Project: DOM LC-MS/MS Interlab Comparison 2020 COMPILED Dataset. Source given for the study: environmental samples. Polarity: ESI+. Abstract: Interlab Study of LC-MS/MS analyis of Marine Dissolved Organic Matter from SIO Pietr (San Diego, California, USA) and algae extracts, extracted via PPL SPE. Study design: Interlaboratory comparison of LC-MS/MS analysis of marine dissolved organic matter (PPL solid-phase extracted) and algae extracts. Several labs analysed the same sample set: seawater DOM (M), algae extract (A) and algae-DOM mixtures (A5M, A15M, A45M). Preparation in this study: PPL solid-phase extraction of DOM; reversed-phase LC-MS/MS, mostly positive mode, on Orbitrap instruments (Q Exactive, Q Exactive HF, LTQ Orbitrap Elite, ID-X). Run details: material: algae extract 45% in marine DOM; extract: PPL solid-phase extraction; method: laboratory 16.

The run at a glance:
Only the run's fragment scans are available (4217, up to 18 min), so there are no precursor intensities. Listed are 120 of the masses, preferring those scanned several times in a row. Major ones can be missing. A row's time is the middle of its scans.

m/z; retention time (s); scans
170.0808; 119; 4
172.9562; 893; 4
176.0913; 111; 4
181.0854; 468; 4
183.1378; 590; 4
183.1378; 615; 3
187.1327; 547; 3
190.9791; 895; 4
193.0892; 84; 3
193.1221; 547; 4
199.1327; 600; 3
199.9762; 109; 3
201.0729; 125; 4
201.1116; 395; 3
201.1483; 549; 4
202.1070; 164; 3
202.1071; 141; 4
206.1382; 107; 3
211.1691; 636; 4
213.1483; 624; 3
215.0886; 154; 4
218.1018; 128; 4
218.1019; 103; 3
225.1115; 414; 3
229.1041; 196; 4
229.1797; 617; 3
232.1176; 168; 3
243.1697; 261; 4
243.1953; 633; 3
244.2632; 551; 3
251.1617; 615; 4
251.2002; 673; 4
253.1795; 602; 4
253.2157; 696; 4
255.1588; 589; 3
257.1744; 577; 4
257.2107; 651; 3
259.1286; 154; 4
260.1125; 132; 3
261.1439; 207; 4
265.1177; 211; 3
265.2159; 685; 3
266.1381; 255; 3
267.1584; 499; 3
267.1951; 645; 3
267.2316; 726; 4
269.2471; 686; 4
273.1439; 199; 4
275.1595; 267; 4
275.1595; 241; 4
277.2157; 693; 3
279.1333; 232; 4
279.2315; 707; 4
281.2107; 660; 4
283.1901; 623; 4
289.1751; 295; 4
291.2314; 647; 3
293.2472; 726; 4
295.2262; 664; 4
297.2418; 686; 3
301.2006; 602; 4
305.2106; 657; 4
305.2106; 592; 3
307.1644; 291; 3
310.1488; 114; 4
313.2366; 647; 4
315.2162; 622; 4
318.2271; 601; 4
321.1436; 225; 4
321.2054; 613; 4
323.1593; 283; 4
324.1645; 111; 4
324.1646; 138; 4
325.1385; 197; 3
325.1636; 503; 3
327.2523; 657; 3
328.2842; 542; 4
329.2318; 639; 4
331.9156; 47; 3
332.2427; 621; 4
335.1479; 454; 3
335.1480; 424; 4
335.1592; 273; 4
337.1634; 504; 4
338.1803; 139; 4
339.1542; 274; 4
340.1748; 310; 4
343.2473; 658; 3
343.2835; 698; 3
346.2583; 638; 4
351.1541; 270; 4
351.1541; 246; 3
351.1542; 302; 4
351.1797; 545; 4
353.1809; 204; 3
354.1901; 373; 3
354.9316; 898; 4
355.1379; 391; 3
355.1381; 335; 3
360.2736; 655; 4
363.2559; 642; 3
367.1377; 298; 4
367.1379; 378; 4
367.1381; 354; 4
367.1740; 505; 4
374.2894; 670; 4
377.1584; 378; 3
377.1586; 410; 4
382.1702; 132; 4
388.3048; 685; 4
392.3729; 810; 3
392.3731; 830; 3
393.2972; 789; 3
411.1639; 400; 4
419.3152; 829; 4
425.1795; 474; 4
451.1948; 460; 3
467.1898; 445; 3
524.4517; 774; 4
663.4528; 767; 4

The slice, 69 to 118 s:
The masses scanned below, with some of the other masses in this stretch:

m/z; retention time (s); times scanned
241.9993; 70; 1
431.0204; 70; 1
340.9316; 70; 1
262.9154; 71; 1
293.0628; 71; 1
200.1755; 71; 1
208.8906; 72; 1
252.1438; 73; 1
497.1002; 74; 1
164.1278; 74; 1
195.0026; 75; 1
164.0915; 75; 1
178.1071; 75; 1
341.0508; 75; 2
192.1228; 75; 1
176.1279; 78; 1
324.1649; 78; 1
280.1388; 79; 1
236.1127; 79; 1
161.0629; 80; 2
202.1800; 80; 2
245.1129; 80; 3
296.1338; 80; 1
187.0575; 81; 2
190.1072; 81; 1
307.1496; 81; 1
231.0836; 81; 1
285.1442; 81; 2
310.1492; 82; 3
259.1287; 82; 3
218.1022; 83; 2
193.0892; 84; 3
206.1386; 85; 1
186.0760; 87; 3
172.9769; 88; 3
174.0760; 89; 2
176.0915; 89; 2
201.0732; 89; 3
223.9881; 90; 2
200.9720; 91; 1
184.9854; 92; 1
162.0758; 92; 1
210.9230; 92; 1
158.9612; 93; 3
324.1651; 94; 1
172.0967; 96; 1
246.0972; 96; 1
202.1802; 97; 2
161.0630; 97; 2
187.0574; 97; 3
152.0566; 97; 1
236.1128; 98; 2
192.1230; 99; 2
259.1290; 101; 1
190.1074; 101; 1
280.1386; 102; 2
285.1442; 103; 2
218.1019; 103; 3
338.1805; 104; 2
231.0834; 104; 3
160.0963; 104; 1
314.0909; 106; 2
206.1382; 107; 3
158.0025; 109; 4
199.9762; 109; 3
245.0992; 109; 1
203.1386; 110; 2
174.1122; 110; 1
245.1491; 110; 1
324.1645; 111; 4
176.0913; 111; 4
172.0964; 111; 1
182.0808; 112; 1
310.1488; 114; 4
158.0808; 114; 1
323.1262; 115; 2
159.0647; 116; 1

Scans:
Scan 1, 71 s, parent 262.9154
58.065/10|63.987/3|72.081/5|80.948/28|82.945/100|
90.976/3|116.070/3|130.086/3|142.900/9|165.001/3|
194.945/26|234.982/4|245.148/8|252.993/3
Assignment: Likely inorganic or metal-containing ion. Confidence 0.80.

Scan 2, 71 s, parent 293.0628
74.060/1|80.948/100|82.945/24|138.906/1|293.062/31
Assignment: Likely inorganic or metal-containing ion. Confidence 0.65.

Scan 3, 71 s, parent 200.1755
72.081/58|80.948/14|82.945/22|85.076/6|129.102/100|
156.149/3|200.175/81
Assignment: Ion formula C10H22N3O+; adduct and structure open. This scan alone may not settle the call. Confidence 0.95.
Peaks: 72.081 = C4H10N+; 85.076 = C4H9N2+; 129.102 = C6H13N2O+; 200.175 = C10H22N3O+ precursor

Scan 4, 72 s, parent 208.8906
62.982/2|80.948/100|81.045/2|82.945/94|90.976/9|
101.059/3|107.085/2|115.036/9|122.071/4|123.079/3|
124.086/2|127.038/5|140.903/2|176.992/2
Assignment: Likely inorganic or metal-containing ion. Confidence 0.80.

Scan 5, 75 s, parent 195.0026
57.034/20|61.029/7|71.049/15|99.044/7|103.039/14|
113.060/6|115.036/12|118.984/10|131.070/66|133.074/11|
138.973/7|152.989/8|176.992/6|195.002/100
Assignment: Ion formula C3H9NaO6P+; adduct and structure open. Another ion of the same compound would help confirm this.

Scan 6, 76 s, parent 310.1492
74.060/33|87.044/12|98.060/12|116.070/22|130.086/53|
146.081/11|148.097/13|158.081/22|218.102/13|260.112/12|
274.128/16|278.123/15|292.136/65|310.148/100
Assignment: Ion C12H24NO8+, likely [M+H]+ of C12H23NO8; structure open. Confidence 0.98.
Peaks: 74.060 = C3H8NO+; 87.044 = C4H7O2+; 98.060 = C5H8NO+; 116.070 = C5H10NO2+; 130.086 = C6H12NO2+; 146.081 = C6H12NO3+; 148.097 = C6H14NO3+; 158.081 = C7H12NO3+; 218.102 = C9H16NO5+; 260.112 = C11H18NO6+; 274.128 = C12H20NO6+; 278.123 = C11H20NO7+; 310.148 = C12H24NO8+ precursor

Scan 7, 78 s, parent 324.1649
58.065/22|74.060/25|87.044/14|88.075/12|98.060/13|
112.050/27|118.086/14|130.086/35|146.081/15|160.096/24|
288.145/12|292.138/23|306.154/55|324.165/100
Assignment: Ion C13H26NO8+, likely [M+H]+ of C13H25NO8; structure open. Confidence 0.85.
Peaks: 58.065 = C3H8N+; 74.060 = C3H8NO+; 87.044 = C4H7O2+; 88.075 = C4H10NO+; 98.060 = C5H8NO+; 118.086 = C5H12NO2+; 130.086 = C6H12NO2+; 146.081 = C6H12NO3+; 160.096 = C7H14NO3+; 292.138 = C12H22NO7+; 306.154 = C13H24NO7+; 324.165 = C13H26NO8+ precursor

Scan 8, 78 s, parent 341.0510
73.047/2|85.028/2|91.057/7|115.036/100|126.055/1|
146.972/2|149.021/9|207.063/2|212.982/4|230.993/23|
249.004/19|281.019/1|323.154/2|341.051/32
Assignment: [M+Na]+ of C9H18O10S; a weak lead is O=S(=O)(O)CC1OC(OCC(O)CO)C(O)C(O)C1O or something close to it. Confidence 0.61. Likely class: Glycerolipids.
Peaks: 91.057 = C4H11S+; 115.036 = C3H8NaO3+; 249.004 = C6H10NaO7S+; 341.051 = C9H18NaO10S+ precursor

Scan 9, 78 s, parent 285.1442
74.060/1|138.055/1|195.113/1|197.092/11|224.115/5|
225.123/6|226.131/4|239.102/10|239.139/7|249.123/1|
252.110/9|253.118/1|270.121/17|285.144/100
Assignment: [M+H]+ of C13H20N2O5, probably Palythene, CC=CNC1=C(OC)C(=NCC(=O)O)CC(O)(CO)C1. Confidence 0.76. Likely class: Carboxylic acids and derivatives.
Possible structures for C13H20N2O5 [M+H]+ (probability): Palythene, CC=CNC1=C(OC)C(=NCC(=O)O)CC(O)(CO)C1 (0.76); other (0.24)
Peaks: 74.060 = C3H8NO+; 138.055 = C7H8NO2+; 195.113 = C10H15N2O2+; 197.092 = C9H13N2O3+; 224.115 = C11H16N2O3+•; 225.123 = C11H17N2O3+ from *N=C1CC(O)(CO)CC(NC=CC)=C1OC; 226.131 = C11H18N2O3+•; 239.102 = C11H15N2O4+; 239.139 = C12H19N2O3+; 249.123 = C13H17N2O3+; 252.110 = C12H16N2O4+•; 253.118 = C12H17N2O4+; 270.121 = C12H18N2O5+•; 285.144 = C13H21N2O5+ precursor

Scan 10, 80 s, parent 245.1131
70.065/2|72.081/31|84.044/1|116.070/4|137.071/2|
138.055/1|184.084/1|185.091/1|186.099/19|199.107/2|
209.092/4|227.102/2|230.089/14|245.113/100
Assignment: [M+H]+ of C10H16N2O5, probably palythine, COC1C(=N)CC(O)(CO)CC1=NCC(=O)O. Confidence 0.84. Likely class: Carboxylic acids and derivatives.
Possible structures for C10H16N2O5 [M+H]+ (probability): palythine, COC1C(=N)CC(O)(CO)CC1=NCC(=O)O (0.84); other (0.16)
Peaks: 70.065 = C4H8N+; 72.081 = C4H10N+; 84.044 = C4H6NO+; 116.070 = C5H10NO2+; 137.071 = C7H9N2O+; 185.091 = C8H13N2O3+ from *N=C1CC(O)(CO)CC(=N)C1OC; 199.107 = C9H15N2O3+; 209.092 = C10H13N2O3+; 227.102 = C10H15N2O4+; 230.089 = C9H14N2O5+•; 245.113 = C10H17N2O5+ precursor

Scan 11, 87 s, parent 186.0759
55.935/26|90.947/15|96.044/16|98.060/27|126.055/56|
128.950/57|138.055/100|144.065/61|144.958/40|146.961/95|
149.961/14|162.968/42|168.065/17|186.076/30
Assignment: Ion C8H12NO4+, likely [M+H-2H2O]+ of C8H15NO6; structure open.

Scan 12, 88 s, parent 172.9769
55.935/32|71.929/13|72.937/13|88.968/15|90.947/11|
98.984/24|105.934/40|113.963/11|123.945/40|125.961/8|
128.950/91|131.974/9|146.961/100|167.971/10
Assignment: Likely inorganic or metal-containing ion. Confidence 0.80.

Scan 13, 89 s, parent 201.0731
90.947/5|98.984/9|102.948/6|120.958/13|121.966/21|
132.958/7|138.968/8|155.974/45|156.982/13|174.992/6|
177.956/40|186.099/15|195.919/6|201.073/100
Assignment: Best ion formula, uncertain: C7H14NaO5+. This scan alone may not settle the call.

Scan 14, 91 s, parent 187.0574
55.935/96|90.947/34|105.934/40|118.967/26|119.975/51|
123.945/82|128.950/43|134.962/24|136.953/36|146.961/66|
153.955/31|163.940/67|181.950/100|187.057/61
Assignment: Likely inorganic or metal-containing ion. Confidence 0.80.

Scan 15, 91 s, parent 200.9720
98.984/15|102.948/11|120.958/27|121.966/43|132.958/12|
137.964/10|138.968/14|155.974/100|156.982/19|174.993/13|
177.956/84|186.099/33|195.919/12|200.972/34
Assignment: Likely inorganic or metal-containing ion. Confidence 0.80.

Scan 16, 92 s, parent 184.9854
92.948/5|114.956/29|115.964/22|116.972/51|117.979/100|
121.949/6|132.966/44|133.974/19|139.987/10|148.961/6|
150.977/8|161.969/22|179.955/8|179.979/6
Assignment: Likely inorganic or metal-containing ion. Confidence 0.80.

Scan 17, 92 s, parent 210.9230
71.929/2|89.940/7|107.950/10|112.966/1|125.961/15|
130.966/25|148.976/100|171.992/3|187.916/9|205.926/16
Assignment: Likely inorganic or metal-containing ion. Confidence 0.80.

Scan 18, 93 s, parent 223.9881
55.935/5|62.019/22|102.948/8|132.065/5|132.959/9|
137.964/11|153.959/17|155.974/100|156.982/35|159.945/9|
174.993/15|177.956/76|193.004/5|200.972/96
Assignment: Likely inorganic or metal-containing ion. Confidence 0.80.

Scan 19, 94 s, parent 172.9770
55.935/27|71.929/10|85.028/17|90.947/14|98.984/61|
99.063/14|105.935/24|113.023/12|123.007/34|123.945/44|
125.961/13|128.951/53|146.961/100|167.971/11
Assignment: Likely inorganic or metal-containing ion. Confidence 0.80.

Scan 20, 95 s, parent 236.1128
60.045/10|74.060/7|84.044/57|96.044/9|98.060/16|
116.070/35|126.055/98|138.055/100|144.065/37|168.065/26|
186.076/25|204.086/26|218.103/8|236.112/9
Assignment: [M+H]+ of C9H17NO6; probably Methyl 2-acetamido-2-deoxy-glucopyranoside, COC1OC(CO)C(O)C(O)C1NC(C)=O or a near isomer. Confidence 0.76. Likely class: Organooxygen compounds.
Peaks: 60.045 = C2H6NO+; 74.060 = C3H8NO+; 84.044 = C4H6NO+; 96.044 = C5H6NO+; 98.060 = C5H8NO+; 116.070 = C5H10NO2+; 126.055 = C6H8NO2+; 138.055 = C7H8NO2+; 144.065 = C6H10NO3+; 168.065 = C8H10NO3+; 186.076 = C8H12NO4+; 204.086 = C8H14NO5+; 236.112 = C9H18NO6+ precursor

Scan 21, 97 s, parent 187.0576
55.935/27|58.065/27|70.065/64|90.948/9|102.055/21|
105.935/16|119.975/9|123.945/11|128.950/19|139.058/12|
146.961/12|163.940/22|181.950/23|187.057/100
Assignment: Not annotated.

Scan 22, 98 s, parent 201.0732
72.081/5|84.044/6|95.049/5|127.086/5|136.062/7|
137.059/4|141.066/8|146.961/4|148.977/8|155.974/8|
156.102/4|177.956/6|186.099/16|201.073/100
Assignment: Small ions: 141.066 C6H9N2O2+, 136.062 C5H6N5+, 127.086 C6H11N2O+, 84.044 C4H6NO+. Commonly read as 136.062 (protonated adenine), 84.044 (glutamate or glutamine fragment), though other structures fit.

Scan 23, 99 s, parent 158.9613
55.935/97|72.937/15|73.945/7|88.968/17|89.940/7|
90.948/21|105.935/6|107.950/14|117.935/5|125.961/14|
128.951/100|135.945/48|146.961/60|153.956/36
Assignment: Likely salt cluster ion. Confidence 0.80.

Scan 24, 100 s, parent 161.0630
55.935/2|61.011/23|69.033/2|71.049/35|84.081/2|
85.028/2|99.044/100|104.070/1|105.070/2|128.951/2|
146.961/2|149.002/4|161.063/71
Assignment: Best ion formula, uncertain: C7H13O2S+. Confidence 0.84.
Possible structures for C7H13O2S [M]+ (probability): [(E)-4-methoxy-4-oxobut-2-enyl]-dimethylsulfanium, COC(=O)C=CC[S+](C)C (0.10); C=C(C[S+](C)C)C(=O)OC (in silico) (0.05); CC(=O)C(=O)CC[S+](C)C (in silico) (0.04); other (0.81)
Peaks: 61.011 = C2H5S+; 71.049 = C4H7O+; 99.044 = C5H7O2+; 161.063 = C7H13O2S+ precursor

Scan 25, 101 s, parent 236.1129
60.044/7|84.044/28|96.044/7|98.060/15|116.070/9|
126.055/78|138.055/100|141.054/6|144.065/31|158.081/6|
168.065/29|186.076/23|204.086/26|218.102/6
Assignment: [M+H]+ of C9H17NO6; probably Methyl 2-acetamido-2-deoxy-glucopyranoside, COC1OC(CO)C(O)C(O)C1NC(C)=O or a near isomer. Confidence 0.77. Likely class: Organooxygen compounds.
Peaks: 60.044 = C2H6NO+; 84.044 = C4H6NO+; 96.044 = C5H6NO+; 98.060 = C5H8NO+; 116.070 = C5H10NO2+; 126.055 = C6H8NO2+; 138.055 = C7H8NO2+; 141.054 = C7H9O3+; 144.065 = C6H10NO3+; 158.081 = C7H12NO3+; 168.065 = C8H10NO3+; 186.076 = C8H12NO4+; 204.086 = C8H14NO5+; 218.102 = C9H16NO5+

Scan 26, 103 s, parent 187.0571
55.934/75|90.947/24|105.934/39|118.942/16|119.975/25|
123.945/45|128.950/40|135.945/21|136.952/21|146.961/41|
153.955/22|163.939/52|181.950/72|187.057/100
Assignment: Likely inorganic or metal-containing ion. Confidence 0.80.

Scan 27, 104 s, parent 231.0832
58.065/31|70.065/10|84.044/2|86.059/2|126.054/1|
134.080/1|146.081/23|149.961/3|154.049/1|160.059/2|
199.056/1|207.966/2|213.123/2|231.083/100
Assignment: Small ions: 86.059 C4H8NO+, 84.044 C4H6NO+, 70.065 C4H8N+. Commonly read as 70.065 (proline immonium), though other structures fit.

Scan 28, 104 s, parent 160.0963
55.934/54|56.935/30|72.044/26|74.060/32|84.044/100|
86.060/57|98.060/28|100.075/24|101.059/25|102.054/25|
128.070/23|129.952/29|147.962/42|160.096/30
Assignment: Ion formula C7H14NO3+; adduct and structure open. May be an in-source fragment. Confidence 1.00.
Peaks: 72.044 = C3H6NO+; 74.060 = C3H8NO+; 84.044 = C4H6NO+; 86.060 = C4H8NO+; 98.060 = C5H8NO+; 100.075 = C5H10NO+; 101.059 = C5H9O2+; 102.054 = C4H8NO2+; 128.070 = C6H10NO2+; 160.096 = C7H14NO3+ precursor

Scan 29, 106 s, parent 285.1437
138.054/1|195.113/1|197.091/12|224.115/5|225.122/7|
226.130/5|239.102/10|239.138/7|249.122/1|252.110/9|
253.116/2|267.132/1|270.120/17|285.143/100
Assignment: [M+H]+ of C13H20N2O5, probably Palythene, CC=CNC1=C(OC)C(=NCC(=O)O)CC(O)(CO)C1. Confidence 0.76. Likely class: Carboxylic acids and derivatives.
Possible structures for C13H20N2O5 [M+H]+ (probability): Palythene, CC=CNC1=C(OC)C(=NCC(=O)O)CC(O)(CO)C1 (0.76); other (0.24)
Peaks: 138.054 = C7H8NO2+; 195.113 = C10H15N2O2+; 197.091 = C9H13N2O3+; 224.115 = C11H16N2O3+•; 225.122 = C11H17N2O3+ from *N=C1CC(O)(CO)CC(NC=CC)=C1OC; 226.130 = C11H18N2O3+•; 239.102 = C11H15N2O4+; 239.138 = C12H19N2O3+; 249.122 = C13H17N2O3+; 252.110 = C12H16N2O4+•; 267.132 = C13H19N2O4+; 270.120 = C12H18N2O5+•; 285.143 = C13H21N2O5+ precursor

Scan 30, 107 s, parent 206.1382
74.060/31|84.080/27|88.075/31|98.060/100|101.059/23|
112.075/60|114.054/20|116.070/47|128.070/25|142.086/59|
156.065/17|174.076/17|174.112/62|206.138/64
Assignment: Ion C9H20NO4+, likely [M+H]+ of C9H19NO4; structure open. Confidence 0.85.
Peaks: 74.060 = C3H8NO+; 84.080 = C5H10N+; 88.075 = C4H10NO+; 98.060 = C5H8NO+; 101.059 = C5H9O2+; 112.075 = C6H10NO+; 116.070 = C5H10NO2+; 128.070 = C6H10NO2+; 142.086 = C7H12NO2+; 174.112 = C8H16NO3+; 206.138 = C9H20NO4+ precursor

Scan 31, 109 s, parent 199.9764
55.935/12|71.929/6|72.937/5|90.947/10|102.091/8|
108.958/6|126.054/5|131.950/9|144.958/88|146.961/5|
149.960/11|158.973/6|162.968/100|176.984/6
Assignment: Likely inorganic or metal-containing ion. Confidence 0.80.

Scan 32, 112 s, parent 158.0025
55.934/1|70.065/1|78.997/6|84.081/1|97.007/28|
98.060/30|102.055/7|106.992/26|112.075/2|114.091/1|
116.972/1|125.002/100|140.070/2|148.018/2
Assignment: Unassigned.

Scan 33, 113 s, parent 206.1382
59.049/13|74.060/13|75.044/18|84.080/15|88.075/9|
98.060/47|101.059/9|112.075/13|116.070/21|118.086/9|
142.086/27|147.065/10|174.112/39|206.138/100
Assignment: Ion C9H20NO4+, likely [M+H]+ of C9H19NO4; structure open. Confidence 0.85.
Peaks: 59.049 = C3H7O+; 74.060 = C3H8NO+; 75.044 = C3H7O2+; 84.080 = C5H10N+; 88.075 = C4H10NO+; 98.060 = C5H8NO+; 101.059 = C5H9O2+; 112.075 = C6H10NO+; 116.070 = C5H10NO2+; 118.086 = C5H12NO2+; 142.086 = C7H12NO2+; 147.065 = C6H11O4+; 174.112 = C8H16NO3+; 206.138 = C9H20NO4+ precursor

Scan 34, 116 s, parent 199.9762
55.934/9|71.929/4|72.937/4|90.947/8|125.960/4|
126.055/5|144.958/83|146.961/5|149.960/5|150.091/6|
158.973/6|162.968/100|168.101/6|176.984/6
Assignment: Likely inorganic or metal-containing ion. Confidence 0.80.

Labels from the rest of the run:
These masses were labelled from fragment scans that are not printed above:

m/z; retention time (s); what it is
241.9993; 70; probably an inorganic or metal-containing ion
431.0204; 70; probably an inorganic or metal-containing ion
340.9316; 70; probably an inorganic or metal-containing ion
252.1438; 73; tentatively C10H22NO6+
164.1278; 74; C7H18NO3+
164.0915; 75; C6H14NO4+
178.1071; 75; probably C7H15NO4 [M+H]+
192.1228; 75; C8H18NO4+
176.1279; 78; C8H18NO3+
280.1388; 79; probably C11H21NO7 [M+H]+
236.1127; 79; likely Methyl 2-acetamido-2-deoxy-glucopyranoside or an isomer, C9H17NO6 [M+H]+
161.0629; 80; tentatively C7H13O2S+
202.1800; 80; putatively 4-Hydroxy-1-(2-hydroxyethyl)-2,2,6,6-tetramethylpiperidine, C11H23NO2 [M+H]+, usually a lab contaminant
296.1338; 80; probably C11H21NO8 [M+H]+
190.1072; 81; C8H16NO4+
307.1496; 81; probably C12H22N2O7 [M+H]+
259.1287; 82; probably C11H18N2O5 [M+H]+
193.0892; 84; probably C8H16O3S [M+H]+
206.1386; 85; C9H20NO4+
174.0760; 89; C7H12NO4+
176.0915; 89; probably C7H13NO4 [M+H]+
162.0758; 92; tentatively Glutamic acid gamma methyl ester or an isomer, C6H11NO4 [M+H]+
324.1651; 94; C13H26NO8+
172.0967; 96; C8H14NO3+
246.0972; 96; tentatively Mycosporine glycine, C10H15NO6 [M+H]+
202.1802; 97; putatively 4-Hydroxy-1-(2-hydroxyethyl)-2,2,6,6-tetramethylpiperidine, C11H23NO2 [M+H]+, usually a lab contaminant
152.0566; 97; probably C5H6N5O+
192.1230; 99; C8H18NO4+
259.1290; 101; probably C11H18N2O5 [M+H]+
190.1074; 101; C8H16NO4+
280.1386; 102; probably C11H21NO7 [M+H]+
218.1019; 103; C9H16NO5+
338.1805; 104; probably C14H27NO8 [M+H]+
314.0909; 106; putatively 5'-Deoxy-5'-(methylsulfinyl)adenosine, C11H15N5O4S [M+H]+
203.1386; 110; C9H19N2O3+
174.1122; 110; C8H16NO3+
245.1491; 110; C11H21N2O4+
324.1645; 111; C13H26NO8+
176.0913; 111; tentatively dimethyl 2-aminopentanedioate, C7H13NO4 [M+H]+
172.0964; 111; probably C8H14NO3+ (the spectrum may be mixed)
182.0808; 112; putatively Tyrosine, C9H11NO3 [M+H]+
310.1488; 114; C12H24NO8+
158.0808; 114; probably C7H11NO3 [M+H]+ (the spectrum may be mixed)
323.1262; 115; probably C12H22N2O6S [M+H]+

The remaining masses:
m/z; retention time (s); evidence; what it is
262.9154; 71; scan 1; probably an inorganic or metal-containing ion
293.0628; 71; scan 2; probably an inorganic or metal-containing ion
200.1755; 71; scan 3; probably C10H22N3O+
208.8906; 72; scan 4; probably an inorganic or metal-containing ion
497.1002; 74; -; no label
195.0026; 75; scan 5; probably C3H9NaO6P+
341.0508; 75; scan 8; tentatively O=S(=O)(O)CC1OC(OCC(O)CO)C(O)C(O)C1O or an isomer, C9H18O10S [M+Na]+
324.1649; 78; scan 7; probably C13H25NO8 [M+H]+
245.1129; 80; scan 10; likely palythine, C10H16N2O5 [M+H]+
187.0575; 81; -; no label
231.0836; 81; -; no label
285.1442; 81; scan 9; likely Palythene, C13H20N2O5 [M+H]+
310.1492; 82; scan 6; probably C12H23NO8 [M+H]+
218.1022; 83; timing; probably [M+H-H2O]+ of the molecule that gives 236.1127 (likely Methyl 2-acetamido-2-deoxy-glucopyranoside or an isomer)
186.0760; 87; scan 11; probably C8H15NO6 [M+H-2H2O]+
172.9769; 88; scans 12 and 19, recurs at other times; probably an inorganic or metal-containing ion (perhaps background, or a peak's tail)
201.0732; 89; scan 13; tentatively C7H14NaO5+
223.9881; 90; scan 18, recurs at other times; probably an inorganic or metal-containing ion (perhaps background, or a peak's tail)
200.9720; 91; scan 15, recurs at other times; probably an inorganic or metal-containing ion (perhaps background, or a peak's tail)
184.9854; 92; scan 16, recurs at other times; probably an inorganic or metal-containing ion (perhaps background, or a peak's tail)
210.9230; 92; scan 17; probably an inorganic or metal-containing ion
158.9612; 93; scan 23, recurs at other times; probably a salt cluster ion (perhaps background, or a peak's tail)
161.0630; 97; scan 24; tentatively C7H13O2S+
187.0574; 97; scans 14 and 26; probably an inorganic or metal-containing ion
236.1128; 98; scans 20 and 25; likely Methyl 2-acetamido-2-deoxy-glucopyranoside or an isomer, C9H17NO6 [M+H]+
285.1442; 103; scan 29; likely Palythene, C13H20N2O5 [M+H]+
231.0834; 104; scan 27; no label
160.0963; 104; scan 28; C7H14NO3+
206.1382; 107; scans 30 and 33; probably C9H19NO4 [M+H]+
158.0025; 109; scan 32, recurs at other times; no label (perhaps background, or a peak's tail)
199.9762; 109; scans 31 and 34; probably an inorganic or metal-containing ion
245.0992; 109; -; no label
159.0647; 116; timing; probably [M+H-NH3]+ of the molecule that gives 176.0913 (tentatively dimethyl 2-aminopentanedioate)

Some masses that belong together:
- At 79 s, 2 masses probably come from one molecule, likely Methyl 2-acetamido-2-deoxy-glucopyranoside or an isomer (C9H17NO6): 236.1127 [M+H]+ and 218.1022 [M+H-H2O]+.
- At 111 s, 2 masses probably come from one molecule, tentatively dimethyl 2-aminopentanedioate (C7H13NO4): 176.0913 [M+H]+ and 159.0647 [M+H-NH3]+.